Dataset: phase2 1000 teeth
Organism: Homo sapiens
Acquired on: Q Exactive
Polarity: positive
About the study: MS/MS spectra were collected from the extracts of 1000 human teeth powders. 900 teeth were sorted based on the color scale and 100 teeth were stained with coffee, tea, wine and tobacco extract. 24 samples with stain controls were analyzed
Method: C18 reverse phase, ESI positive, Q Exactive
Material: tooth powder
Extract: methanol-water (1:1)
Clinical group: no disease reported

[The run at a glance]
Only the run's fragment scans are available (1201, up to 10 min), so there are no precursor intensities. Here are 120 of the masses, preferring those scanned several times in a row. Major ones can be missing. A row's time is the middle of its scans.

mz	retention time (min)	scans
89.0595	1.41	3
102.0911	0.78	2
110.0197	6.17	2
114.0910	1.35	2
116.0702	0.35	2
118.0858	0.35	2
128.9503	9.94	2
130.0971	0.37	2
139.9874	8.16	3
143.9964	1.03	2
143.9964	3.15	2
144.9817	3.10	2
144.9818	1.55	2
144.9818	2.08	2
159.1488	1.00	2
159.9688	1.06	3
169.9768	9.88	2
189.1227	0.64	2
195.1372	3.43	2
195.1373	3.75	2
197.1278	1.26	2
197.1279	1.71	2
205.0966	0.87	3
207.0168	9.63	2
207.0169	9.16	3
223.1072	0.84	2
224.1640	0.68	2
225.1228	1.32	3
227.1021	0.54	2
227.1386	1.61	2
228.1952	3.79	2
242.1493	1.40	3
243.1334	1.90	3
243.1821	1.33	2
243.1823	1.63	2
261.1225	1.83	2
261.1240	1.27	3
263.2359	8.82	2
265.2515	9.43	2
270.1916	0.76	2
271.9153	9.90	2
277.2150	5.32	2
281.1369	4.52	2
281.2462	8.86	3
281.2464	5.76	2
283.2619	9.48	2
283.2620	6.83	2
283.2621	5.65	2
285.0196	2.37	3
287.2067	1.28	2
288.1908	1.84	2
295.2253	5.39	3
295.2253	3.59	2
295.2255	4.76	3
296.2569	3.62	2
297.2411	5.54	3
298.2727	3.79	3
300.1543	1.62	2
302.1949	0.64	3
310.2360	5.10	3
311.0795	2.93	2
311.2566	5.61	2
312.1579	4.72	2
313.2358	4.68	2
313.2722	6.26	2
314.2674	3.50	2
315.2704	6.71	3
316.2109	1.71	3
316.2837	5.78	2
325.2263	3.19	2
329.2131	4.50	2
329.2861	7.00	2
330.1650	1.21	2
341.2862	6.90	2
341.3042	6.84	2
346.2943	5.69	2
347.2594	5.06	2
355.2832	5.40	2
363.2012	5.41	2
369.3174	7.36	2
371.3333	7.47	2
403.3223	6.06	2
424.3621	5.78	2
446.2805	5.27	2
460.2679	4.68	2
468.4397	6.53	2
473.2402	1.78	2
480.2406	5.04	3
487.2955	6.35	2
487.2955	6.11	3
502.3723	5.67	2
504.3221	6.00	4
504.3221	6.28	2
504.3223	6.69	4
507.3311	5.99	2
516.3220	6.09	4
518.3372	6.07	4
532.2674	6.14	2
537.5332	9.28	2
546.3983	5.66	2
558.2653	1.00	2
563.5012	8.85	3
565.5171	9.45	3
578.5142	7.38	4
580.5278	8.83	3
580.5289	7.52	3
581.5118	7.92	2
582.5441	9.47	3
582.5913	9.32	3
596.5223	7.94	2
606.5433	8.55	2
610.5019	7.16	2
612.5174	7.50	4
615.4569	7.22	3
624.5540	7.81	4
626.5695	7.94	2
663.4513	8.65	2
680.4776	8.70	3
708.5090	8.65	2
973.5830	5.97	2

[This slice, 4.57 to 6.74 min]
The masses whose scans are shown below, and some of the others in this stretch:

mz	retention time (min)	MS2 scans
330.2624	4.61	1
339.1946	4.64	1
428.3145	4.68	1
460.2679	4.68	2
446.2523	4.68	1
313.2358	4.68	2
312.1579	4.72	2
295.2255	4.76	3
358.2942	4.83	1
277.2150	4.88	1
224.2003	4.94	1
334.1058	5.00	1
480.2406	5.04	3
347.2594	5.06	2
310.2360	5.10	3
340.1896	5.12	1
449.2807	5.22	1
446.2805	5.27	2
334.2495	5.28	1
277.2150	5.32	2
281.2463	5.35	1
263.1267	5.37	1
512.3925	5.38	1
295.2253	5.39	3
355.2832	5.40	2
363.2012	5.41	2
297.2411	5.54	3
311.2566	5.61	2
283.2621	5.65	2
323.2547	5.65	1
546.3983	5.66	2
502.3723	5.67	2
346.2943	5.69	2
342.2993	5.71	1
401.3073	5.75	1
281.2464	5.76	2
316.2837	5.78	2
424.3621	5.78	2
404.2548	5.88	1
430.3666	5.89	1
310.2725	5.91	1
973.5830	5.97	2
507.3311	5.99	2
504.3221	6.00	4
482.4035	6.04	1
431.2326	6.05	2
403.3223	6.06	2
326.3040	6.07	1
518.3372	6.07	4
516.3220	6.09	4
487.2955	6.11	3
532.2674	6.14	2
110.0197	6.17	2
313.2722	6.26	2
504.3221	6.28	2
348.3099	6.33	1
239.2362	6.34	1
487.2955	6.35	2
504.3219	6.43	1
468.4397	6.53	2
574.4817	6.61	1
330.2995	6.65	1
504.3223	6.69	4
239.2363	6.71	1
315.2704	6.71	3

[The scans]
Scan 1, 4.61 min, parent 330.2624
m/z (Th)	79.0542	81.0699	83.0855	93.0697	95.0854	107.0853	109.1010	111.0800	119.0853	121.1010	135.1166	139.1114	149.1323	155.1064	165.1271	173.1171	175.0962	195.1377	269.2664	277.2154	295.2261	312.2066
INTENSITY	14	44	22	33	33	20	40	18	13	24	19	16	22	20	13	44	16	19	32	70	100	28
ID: Likely formula C18H32O4 ([M+NH4]+, ion C18H36NO4+). (p = 0.94).
Annotated peaks:
  295.2261 C18H31O3+
  277.2154 C18H29O2+
  175.0962 C8H15O4+
  173.1171 C9H17O3+
  165.1271 C11H17O+
  155.1064 C9H15O2+
  149.1323 C11H17+
  139.1114 C9H15O+
  135.1166 C10H15+
  121.1010 C9H13+
  119.0853 C9H11+
  111.0800 C7H11O+
  109.1010 C8H13+
  107.0853 C8H11+
  95.0854 C7H11+
  93.0697 C7H9+
  83.0855 C6H11+
  81.0699 C6H9+
  79.0542 C6H7+

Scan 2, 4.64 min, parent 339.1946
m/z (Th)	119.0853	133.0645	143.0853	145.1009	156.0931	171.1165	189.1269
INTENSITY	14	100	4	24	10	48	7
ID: Ion formula C22H27O3+; adduct and structure open. (p = 1.00). Likely class: Benzene and substituted derivatives.
Annotated peaks:
  189.1269 C13H17O+
  171.1165 C13H15+
  156.0931 C12H12+•
  145.1009 C11H13+
  133.0645 C9H9O+
  119.0853 C9H11+

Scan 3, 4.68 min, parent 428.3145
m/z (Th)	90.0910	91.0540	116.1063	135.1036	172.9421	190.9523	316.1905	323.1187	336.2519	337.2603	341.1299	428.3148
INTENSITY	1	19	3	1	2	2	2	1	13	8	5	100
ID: Ion formula C27H42NO3+; adduct and structure open. (p = 1.00).
Annotated peaks:
  428.3148 C27H42NO3+ (precursor)
  337.2603 C20H35NO3+•
  336.2519 C20H34NO3+
  316.1905 C19H26NO3+
  116.1063 C6H14NO+
  91.0540 C7H7+

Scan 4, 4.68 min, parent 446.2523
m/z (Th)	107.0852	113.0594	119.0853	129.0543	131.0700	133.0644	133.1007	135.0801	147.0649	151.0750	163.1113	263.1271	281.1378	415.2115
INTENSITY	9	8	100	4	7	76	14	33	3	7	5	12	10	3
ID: Likely formula C25H32O6 ([M+NH4]+, ion C25H36NO6+). (p = 0.96).
Annotated peaks:
  281.1378 C15H21O5+
  263.1271 C15H19O4+
  163.1113 C11H15O+
  151.0750 C9H11O2+
  135.0801 C9H11O+
  133.1007 C10H13+
  133.0644 C9H9O+
  131.0700 C6H11O3+
  119.0853 C9H11+
  113.0594 C6H9O2+
  107.0852 C8H11+
Structure candidates for C25H32O6 [M+NH4]+, most likely first:
  Cc1ccc(C2OC3COC(c4ccc(C(C)C)cc4)OC3C(C(O)CO)O2)cc1C: 0.19
  Cc1ccc(C2OCC3OC(c4ccc(C(C)C)cc4)OC(C(O)CO)C3O2)cc1C: 0.10
  Cc1ccc(C2OC(C(O)CO)C3OC(c4ccc(C)c(C)c4)OC(C)C3O2)cc1C: 0.05
  something else: 0.66

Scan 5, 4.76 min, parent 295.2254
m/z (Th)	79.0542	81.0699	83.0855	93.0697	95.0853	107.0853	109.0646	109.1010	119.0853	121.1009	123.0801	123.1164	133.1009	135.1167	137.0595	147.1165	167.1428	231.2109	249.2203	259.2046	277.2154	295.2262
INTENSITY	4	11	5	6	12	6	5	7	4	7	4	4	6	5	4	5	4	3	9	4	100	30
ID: Ion formula C18H31O3+; adduct and structure open. (p = 1.00).
Annotated peaks:
  295.2262 C18H31O3+ (precursor)
  277.2154 C18H29O2+
  259.2046 C18H27O+
  249.2203 C17H29O+
  147.1165 C11H15+
  137.0595 C8H9O2+
  135.1167 C10H15+
  133.1009 C10H13+
  123.0801 C8H11O+
  121.1009 C9H13+
  119.0853 C9H11+
  109.1010 C8H13+
  109.0646 C7H9O+
  107.0853 C8H11+
  95.0853 C7H11+
  93.0697 C7H9+
  83.0855 C6H11+
  81.0699 C6H9+

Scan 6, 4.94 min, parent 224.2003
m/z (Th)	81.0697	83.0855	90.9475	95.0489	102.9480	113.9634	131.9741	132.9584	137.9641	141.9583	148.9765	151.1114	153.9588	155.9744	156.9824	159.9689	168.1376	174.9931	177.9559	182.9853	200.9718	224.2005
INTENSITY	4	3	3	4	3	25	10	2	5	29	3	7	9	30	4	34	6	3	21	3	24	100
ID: Ion formula C14H26NO+; adduct and structure open. Much of the strong signal is not assigned to this ion.

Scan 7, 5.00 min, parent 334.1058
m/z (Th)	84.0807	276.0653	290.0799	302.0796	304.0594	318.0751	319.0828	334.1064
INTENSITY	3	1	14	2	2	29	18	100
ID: Ion formula C20H16NO4+; adduct and structure open. (p = 1.00).
Annotated peaks:
  334.1064 C20H16NO4+ (precursor)
  319.0828 C19H13NO4+•
  318.0751 C19H12NO4+
  304.0594 C18H10NO4+
  302.0796 C19H12NO3+
  290.0799 C18H12NO3+

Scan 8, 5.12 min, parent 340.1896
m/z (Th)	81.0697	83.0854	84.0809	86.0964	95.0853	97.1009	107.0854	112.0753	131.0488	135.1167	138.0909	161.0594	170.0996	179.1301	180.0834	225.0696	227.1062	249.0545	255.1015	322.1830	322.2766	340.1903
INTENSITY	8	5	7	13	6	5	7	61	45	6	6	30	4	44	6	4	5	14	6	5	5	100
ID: Tentative composition C21H26NO3+. (p = 0.87).
Annotated peaks:
  340.1903 C21H26NO3+ (precursor)
  255.1015 C16H15O3+
  227.1062 C15H15O2+
  179.1301 C11H17NO+•
  161.0594 C10H9O2+
  138.0909 C8H12NO+
  135.1167 C10H15+
  131.0488 C9H7O+
  112.0753 C6H10NO+
  107.0854 C8H11+
  97.1009 C7H13+
  95.0853 C7H11+
  86.0964 C5H12N+
  84.0809 C5H10N+
  83.0854 C6H11+
  81.0697 C6H9+

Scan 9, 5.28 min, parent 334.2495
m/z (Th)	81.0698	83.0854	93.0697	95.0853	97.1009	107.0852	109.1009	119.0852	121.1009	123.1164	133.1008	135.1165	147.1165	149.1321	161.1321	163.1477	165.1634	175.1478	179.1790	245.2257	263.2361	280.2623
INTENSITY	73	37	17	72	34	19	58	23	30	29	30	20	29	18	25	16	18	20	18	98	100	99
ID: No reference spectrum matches. Formula: undetermined. Fragments with one fitting formula: 165.1634 C12H21+, 163.1477 C12H19+, 161.1321 C12H17+, 149.1321 C11H17+, 147.1165 C11H15+, 135.1165 C10H15+, 133.1008 C10H13+, 123.1164 C9H15+, 121.1009 C9H13+, 119.0852 C9H11+, 109.1009 C8H13+, 107.0852 C8H11+, 97.1009 C7H13+, 95.0853 C7H11+, 93.0697 C7H9+, 83.0854 C6H11+, 81.0698 C6H9+.

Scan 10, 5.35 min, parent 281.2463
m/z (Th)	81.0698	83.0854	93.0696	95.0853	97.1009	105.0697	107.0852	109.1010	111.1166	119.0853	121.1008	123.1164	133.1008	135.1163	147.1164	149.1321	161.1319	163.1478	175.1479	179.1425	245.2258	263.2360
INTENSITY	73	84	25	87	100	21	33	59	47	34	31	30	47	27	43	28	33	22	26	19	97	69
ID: Lipid FA 18:2 (C18H32O2, [M+H]+), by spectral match. Compound class: fatty acid.
Annotated peaks:
  263.2360 C18H31O+
  245.2258 C18H29+
  179.1425 C12H19O+
  163.1478 C12H19+
  149.1321 C11H17+
  147.1164 C11H15+
  135.1163 C10H15+
  133.1008 C10H13+
  123.1164 C9H15+
  121.1008 C9H13+
  119.0853 C9H11+
  111.1166 C8H15+
  109.1010 C8H13+
  107.0852 C8H11+
  105.0697 C8H9+
  97.1009 C7H13+
  95.0853 C7H11+
  93.0696 C7H9+
  83.0854 C6H11+
  81.0698 C6H9+

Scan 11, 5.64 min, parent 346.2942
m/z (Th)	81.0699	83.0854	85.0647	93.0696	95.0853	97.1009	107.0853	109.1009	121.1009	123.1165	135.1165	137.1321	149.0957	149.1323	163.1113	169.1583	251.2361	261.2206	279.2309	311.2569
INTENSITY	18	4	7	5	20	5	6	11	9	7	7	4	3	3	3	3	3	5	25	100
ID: Likely formula C19H36O4 ([M+NH4]+, ion C19H40NO4+). (p = 0.92).
Annotated peaks:
  311.2569 C19H35O3+
  279.2309 C18H31O2+
  261.2206 C18H29O+
  137.1321 C10H17+
  135.1165 C10H15+
  123.1165 C9H15+
  121.1009 C9H13+
  109.1009 C8H13+
  107.0853 C8H11+
  97.1009 C7H13+
  95.0853 C7H11+
  93.0696 C7H9+
  85.0647 C5H9O+
  83.0854 C6H11+
  81.0699 C6H9+

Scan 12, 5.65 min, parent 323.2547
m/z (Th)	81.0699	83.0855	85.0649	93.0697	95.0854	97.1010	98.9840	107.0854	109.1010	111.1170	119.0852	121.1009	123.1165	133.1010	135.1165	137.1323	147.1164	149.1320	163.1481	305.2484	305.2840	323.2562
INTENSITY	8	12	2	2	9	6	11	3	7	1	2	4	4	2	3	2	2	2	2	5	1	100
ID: Ion formula C20H35O3+; adduct and structure open. (p = 1.00).
Annotated peaks:
  323.2562 C20H35O3+ (precursor)
  163.1481 C12H19+
  149.1320 C11H17+
  147.1164 C11H15+
  137.1323 C10H17+
  135.1165 C10H15+
  133.1010 C10H13+
  123.1165 C9H15+
  121.1009 C9H13+
  119.0852 C9H11+
  111.1170 C8H15+
  109.1010 C8H13+
  107.0854 C8H11+
  97.1010 C7H13+
  95.0854 C7H11+
  93.0697 C7H9+
  85.0649 C5H9O+
  83.0855 C6H11+
  81.0699 C6H9+

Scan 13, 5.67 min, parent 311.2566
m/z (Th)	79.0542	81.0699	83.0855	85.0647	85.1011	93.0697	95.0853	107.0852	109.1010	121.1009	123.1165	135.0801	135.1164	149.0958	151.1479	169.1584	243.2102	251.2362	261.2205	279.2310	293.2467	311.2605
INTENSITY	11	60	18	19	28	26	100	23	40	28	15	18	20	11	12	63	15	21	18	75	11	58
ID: Comes out with scan 11, and together they fit one molecule, C19H36O4, as [M+NH4]+ there and [M+H-H2O]+ here. The ion is then C19H35O3+.
Annotated peaks:
  311.2605 C19H35O3+ (precursor)
  293.2467 C19H33O2+
  279.2310 C18H31O2+
  261.2205 C18H29O+
  251.2362 C17H31O+
  243.2102 C18H27+
  169.1584 C11H21O+
  151.1479 C11H19+
  149.0958 C10H13O+
  135.1164 C10H15+
  123.1165 C9H15+
  121.1009 C9H13+
  109.1010 C8H13+
  107.0852 C8H11+
  95.0853 C7H11+
  93.0697 C7H9+
  85.1011 C6H13+
  85.0647 C5H9O+
  83.0855 C6H11+
  81.0699 C6H9+
  79.0542 C6H7+

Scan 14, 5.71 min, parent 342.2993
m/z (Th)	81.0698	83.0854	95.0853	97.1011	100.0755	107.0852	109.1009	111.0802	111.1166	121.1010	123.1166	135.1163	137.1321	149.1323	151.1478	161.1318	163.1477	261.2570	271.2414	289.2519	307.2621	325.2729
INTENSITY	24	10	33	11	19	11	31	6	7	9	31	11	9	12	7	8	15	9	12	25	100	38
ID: Ion formula C20H40NO3+; adduct and structure open. (p = 1.00).
Annotated peaks:
  325.2729 C20H37O3+
  307.2621 C20H35O2+
  289.2519 C20H33O+
  271.2414 C20H31+
  261.2570 C19H33+
  163.1477 C12H19+
  161.1318 C12H17+
  151.1478 C11H19+
  149.1323 C11H17+
  137.1321 C10H17+
  135.1163 C10H15+
  123.1166 C9H15+
  121.1010 C9H13+
  111.1166 C8H15+
  111.0802 C7H11O+
  109.1009 C8H13+
  107.0852 C8H11+
  97.1011 C7H13+
  95.0853 C7H11+
  83.0854 C6H11+
  81.0698 C6H9+

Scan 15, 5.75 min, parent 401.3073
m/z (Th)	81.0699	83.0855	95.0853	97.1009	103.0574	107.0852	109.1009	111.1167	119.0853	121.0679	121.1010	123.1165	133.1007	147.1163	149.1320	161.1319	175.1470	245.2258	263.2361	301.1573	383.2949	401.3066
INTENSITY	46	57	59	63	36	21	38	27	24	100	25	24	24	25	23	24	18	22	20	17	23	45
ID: Tentative composition C22H42NO5+. What was isolated is the M+1 isotope of that ion. (p = 0.82)

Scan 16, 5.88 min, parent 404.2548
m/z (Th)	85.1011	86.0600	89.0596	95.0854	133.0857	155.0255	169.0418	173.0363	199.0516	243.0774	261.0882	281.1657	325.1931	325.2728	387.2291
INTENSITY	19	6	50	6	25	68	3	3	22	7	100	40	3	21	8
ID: Ion formula C21H39ClNO4+; adduct and structure open. (p = 0.97).
Annotated peaks:
  387.2291 C21H36ClO4+
  325.2728 C20H37O3+
  261.0882 C12H18ClO4+
  199.0516 C10H12ClO2+
  155.0255 C8H8ClO+
  95.0854 C7H11+
  85.1011 C6H13+

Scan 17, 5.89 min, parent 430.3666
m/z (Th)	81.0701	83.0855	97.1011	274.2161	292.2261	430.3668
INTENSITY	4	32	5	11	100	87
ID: Ion formula C28H48NO2+; adduct and structure open. (p = 0.97).
Annotated peaks:
  430.3668 C28H48NO2+ (precursor)
  292.2261 C18H30NO2+
  274.2161 C18H28NO+
  97.1011 C7H13+
  83.0855 C6H11+

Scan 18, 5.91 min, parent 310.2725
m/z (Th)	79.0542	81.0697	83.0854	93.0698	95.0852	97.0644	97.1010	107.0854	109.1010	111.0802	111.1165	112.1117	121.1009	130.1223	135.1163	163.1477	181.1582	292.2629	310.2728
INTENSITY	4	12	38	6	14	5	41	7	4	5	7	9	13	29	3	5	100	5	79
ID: Ion formula C19H36NO2+; adduct and structure open. (p = 0.92).
Annotated peaks:
  310.2728 C19H36NO2+ (precursor)
  292.2629 C19H34NO+
  181.1582 C12H21O+
  163.1477 C12H19+
  130.1223 C7H16NO+
  121.1009 C9H13+
  112.1117 C7H14N+
  111.1165 C8H15+
  111.0802 C7H11O+
  107.0854 C8H11+
  97.1010 C7H13+
  97.0644 C6H9O+
  95.0852 C7H11+
  93.0698 C7H9+
  83.0854 C6H11+
  81.0697 C6H9+

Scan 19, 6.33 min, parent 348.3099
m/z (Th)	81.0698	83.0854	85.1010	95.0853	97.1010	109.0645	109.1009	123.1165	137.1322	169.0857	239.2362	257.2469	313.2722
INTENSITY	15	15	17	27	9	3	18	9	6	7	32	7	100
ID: Level 3: C19H38O4 | [M+NH4]+ | MG 16:0 or isomer. Compound class: monoacylglycerol.
Annotated peaks:
  313.2722 C19H37O3+
  257.2469 C16H33O2+
  239.2362 C16H31O+
  137.1322 C10H17+
  123.1165 C9H15+
  109.1009 C8H13+
  97.1010 C7H13+
  95.0853 C7H11+
  85.1010 C6H13+
  83.0854 C6H11+
  81.0698 C6H9+

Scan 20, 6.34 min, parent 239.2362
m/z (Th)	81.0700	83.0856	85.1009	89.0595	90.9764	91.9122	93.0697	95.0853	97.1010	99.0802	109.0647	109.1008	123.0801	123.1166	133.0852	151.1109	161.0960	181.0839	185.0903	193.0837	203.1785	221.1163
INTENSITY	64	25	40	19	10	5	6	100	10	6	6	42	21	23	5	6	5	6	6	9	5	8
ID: Ion formula C16H31O+; adduct and structure open. (p = 1.00). Likely class: Fatty Acyls.
Annotated peaks:
  123.1166 C9H15+
  109.1008 C8H13+
  99.0802 C6H11O+
  97.1010 C7H13+
  95.0853 C7H11+
  93.0697 C7H9+
  85.1009 C6H13+
  83.0856 C6H11+
  81.0700 C6H9+

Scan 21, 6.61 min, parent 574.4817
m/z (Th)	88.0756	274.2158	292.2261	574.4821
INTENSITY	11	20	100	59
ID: Tentative composition C36H64NO4+. (p = 0.78).
Annotated peaks:
  574.4821 C36H64NO4+ (precursor)
  292.2261 C18H30NO2+
  274.2158 C18H28NO+
  88.0756 C4H10NO+

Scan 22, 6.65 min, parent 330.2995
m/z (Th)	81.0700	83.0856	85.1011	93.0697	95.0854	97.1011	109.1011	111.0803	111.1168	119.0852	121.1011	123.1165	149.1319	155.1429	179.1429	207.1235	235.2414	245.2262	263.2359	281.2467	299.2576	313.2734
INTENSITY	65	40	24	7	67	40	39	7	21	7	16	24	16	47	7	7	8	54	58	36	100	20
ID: Ion formula C19H40NO3+; adduct and structure open. (p = 0.98). Likely class: Fatty Acyls.
Annotated peaks:
  313.2734 C19H37O3+
  299.2576 C18H35O3+
  281.2467 C18H33O2+
  263.2359 C18H31O+
  245.2262 C18H29+
  235.2414 C17H31+
  179.1429 C12H19O+
  155.1429 C10H19O+
  149.1319 C11H17+
  123.1165 C9H15+
  121.1011 C9H13+
  119.0852 C9H11+
  111.1168 C8H15+
  111.0803 C7H11O+
  109.1011 C8H13+
  97.1011 C7H13+
  95.0854 C7H11+
  93.0697 C7H9+
  85.1011 C6H13+
  83.0856 C6H11+
  81.0700 C6H9+

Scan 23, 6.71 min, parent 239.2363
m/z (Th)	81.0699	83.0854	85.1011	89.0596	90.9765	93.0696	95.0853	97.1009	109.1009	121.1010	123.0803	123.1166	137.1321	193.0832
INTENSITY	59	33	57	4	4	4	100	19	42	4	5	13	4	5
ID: Ion formula C16H31O+; adduct and structure open. (p = 1.00). Likely class: Fatty Acyls.
Annotated peaks:
  123.1166 C9H15+
  121.1010 C9H13+
  109.1009 C8H13+
  97.1009 C7H13+
  95.0853 C7H11+
  93.0696 C7H9+
  85.1011 C6H13+
  83.0854 C6H11+
  81.0699 C6H9+

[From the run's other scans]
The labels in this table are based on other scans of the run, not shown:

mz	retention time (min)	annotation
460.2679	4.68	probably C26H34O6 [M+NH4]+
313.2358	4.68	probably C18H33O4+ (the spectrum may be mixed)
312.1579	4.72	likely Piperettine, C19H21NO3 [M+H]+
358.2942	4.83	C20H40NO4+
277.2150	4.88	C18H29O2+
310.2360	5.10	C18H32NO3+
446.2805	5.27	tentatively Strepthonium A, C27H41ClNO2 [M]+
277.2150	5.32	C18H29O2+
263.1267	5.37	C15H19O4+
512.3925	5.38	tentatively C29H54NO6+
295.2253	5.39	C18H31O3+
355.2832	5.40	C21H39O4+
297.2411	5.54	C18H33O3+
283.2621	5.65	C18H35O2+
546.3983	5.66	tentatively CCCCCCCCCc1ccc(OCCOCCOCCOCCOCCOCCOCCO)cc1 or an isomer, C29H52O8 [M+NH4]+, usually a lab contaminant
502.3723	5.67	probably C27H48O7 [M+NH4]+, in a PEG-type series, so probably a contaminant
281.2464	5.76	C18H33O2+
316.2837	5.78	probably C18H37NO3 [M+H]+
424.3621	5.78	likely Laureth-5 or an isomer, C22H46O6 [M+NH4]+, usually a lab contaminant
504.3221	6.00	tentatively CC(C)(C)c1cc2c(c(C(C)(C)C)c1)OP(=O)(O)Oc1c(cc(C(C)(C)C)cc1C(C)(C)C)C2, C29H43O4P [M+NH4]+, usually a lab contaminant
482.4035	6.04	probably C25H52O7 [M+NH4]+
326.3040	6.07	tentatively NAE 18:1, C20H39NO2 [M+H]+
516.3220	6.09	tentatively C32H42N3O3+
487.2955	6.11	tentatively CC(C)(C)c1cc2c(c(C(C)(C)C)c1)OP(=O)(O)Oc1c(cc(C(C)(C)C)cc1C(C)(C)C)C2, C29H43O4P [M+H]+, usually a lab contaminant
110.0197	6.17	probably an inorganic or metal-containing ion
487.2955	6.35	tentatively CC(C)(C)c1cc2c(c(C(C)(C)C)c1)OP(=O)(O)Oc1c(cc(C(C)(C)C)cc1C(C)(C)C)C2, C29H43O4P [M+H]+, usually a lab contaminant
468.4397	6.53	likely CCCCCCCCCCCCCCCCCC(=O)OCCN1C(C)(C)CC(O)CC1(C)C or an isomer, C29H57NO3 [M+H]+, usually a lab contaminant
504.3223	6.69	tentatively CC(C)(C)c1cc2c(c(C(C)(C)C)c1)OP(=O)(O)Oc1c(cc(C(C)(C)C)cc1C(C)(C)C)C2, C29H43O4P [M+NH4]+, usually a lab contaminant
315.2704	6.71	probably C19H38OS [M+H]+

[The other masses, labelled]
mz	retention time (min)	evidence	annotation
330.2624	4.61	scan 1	probably C18H32O4 [M+NH4]+
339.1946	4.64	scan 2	C22H27O3+
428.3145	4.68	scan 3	C27H42NO3+
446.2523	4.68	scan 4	probably C25H32O6 [M+NH4]+
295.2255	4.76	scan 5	C18H31O3+
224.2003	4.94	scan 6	probably C14H26NO+ (the spectrum may be mixed)
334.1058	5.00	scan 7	C20H16NO4+
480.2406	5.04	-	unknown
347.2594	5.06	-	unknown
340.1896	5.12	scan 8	tentatively C21H26NO3+
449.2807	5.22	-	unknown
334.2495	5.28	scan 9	unknown
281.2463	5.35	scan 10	putatively FA 18:2, C18H32O2 [M+H]+
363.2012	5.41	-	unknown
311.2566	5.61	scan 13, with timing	probably [M+H-H2O]+ of the molecule that gives 346.2943 (C19H36O4)
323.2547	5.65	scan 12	C20H35O3+
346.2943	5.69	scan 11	probably C19H36O4 [M+NH4]+
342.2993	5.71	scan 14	C20H40NO3+
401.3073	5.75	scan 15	perhaps an isotope peak of C22H42NO5+
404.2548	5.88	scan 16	C21H39ClNO4+
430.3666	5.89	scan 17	C28H48NO2+
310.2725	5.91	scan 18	C19H36NO2+
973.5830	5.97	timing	probably [2M+H]+ of the molecule that gives 504.3221 (C29H43O4P), usually a lab contaminant
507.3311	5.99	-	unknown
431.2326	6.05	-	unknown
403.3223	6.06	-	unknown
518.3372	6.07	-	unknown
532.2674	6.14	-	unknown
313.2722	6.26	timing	probably [M+H-H2O]+ of the molecule that gives 348.3099 (tentatively MG 16:0 or an isomer)
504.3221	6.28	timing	probably [M+NH4]+ of the molecule that gives 487.2955 (C29H43O4P), usually a lab contaminant
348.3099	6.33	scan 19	tentatively MG 16:0 or an isomer, C19H38O4 [M+NH4]+
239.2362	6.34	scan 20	C16H31O+
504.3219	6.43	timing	probably [M+NH4]+ of the molecule that gives 487.2955 (C29H43O4P), usually a lab contaminant
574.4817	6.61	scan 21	tentatively C36H64NO4+
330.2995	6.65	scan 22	C19H40NO3+
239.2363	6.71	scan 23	C16H31O+

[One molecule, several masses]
- At 5.69 min, 2 masses probably come from one molecule, C19H36O4: 346.2943 [M+NH4]+ and 311.2566 [M+H-H2O]+.
- At 6.00 min, 2 masses probably come from one molecule, tentatively CC(C)(C)c1cc2c(c(C(C)(C)C)c1)OP(=O)(O)Oc1c(cc(C(C)(C)C)cc1C(C)(C)C)C2 (C29H43O4P), usually a lab contaminant: 504.3221 [M+NH4]+ and 973.5830 [2M+H]+.
- At 6.33 min, 2 masses probably come from one molecule, tentatively MG 16:0 or an isomer (C19H38O4): 348.3099 [M+NH4]+ and 313.2722 [M+H-H2O]+.
- At 6.35 min, 3 masses probably come from one molecule, tentatively CC(C)(C)c1cc2c(c(C(C)(C)C)c1)OP(=O)(O)Oc1c(cc(C(C)(C)C)cc1C(C)(C)C)C2 (C29H43O4P), usually a lab contaminant: 487.2955 [M+H]+, 504.3219 [M+NH4]+ and 504.3221 [M+NH4]+.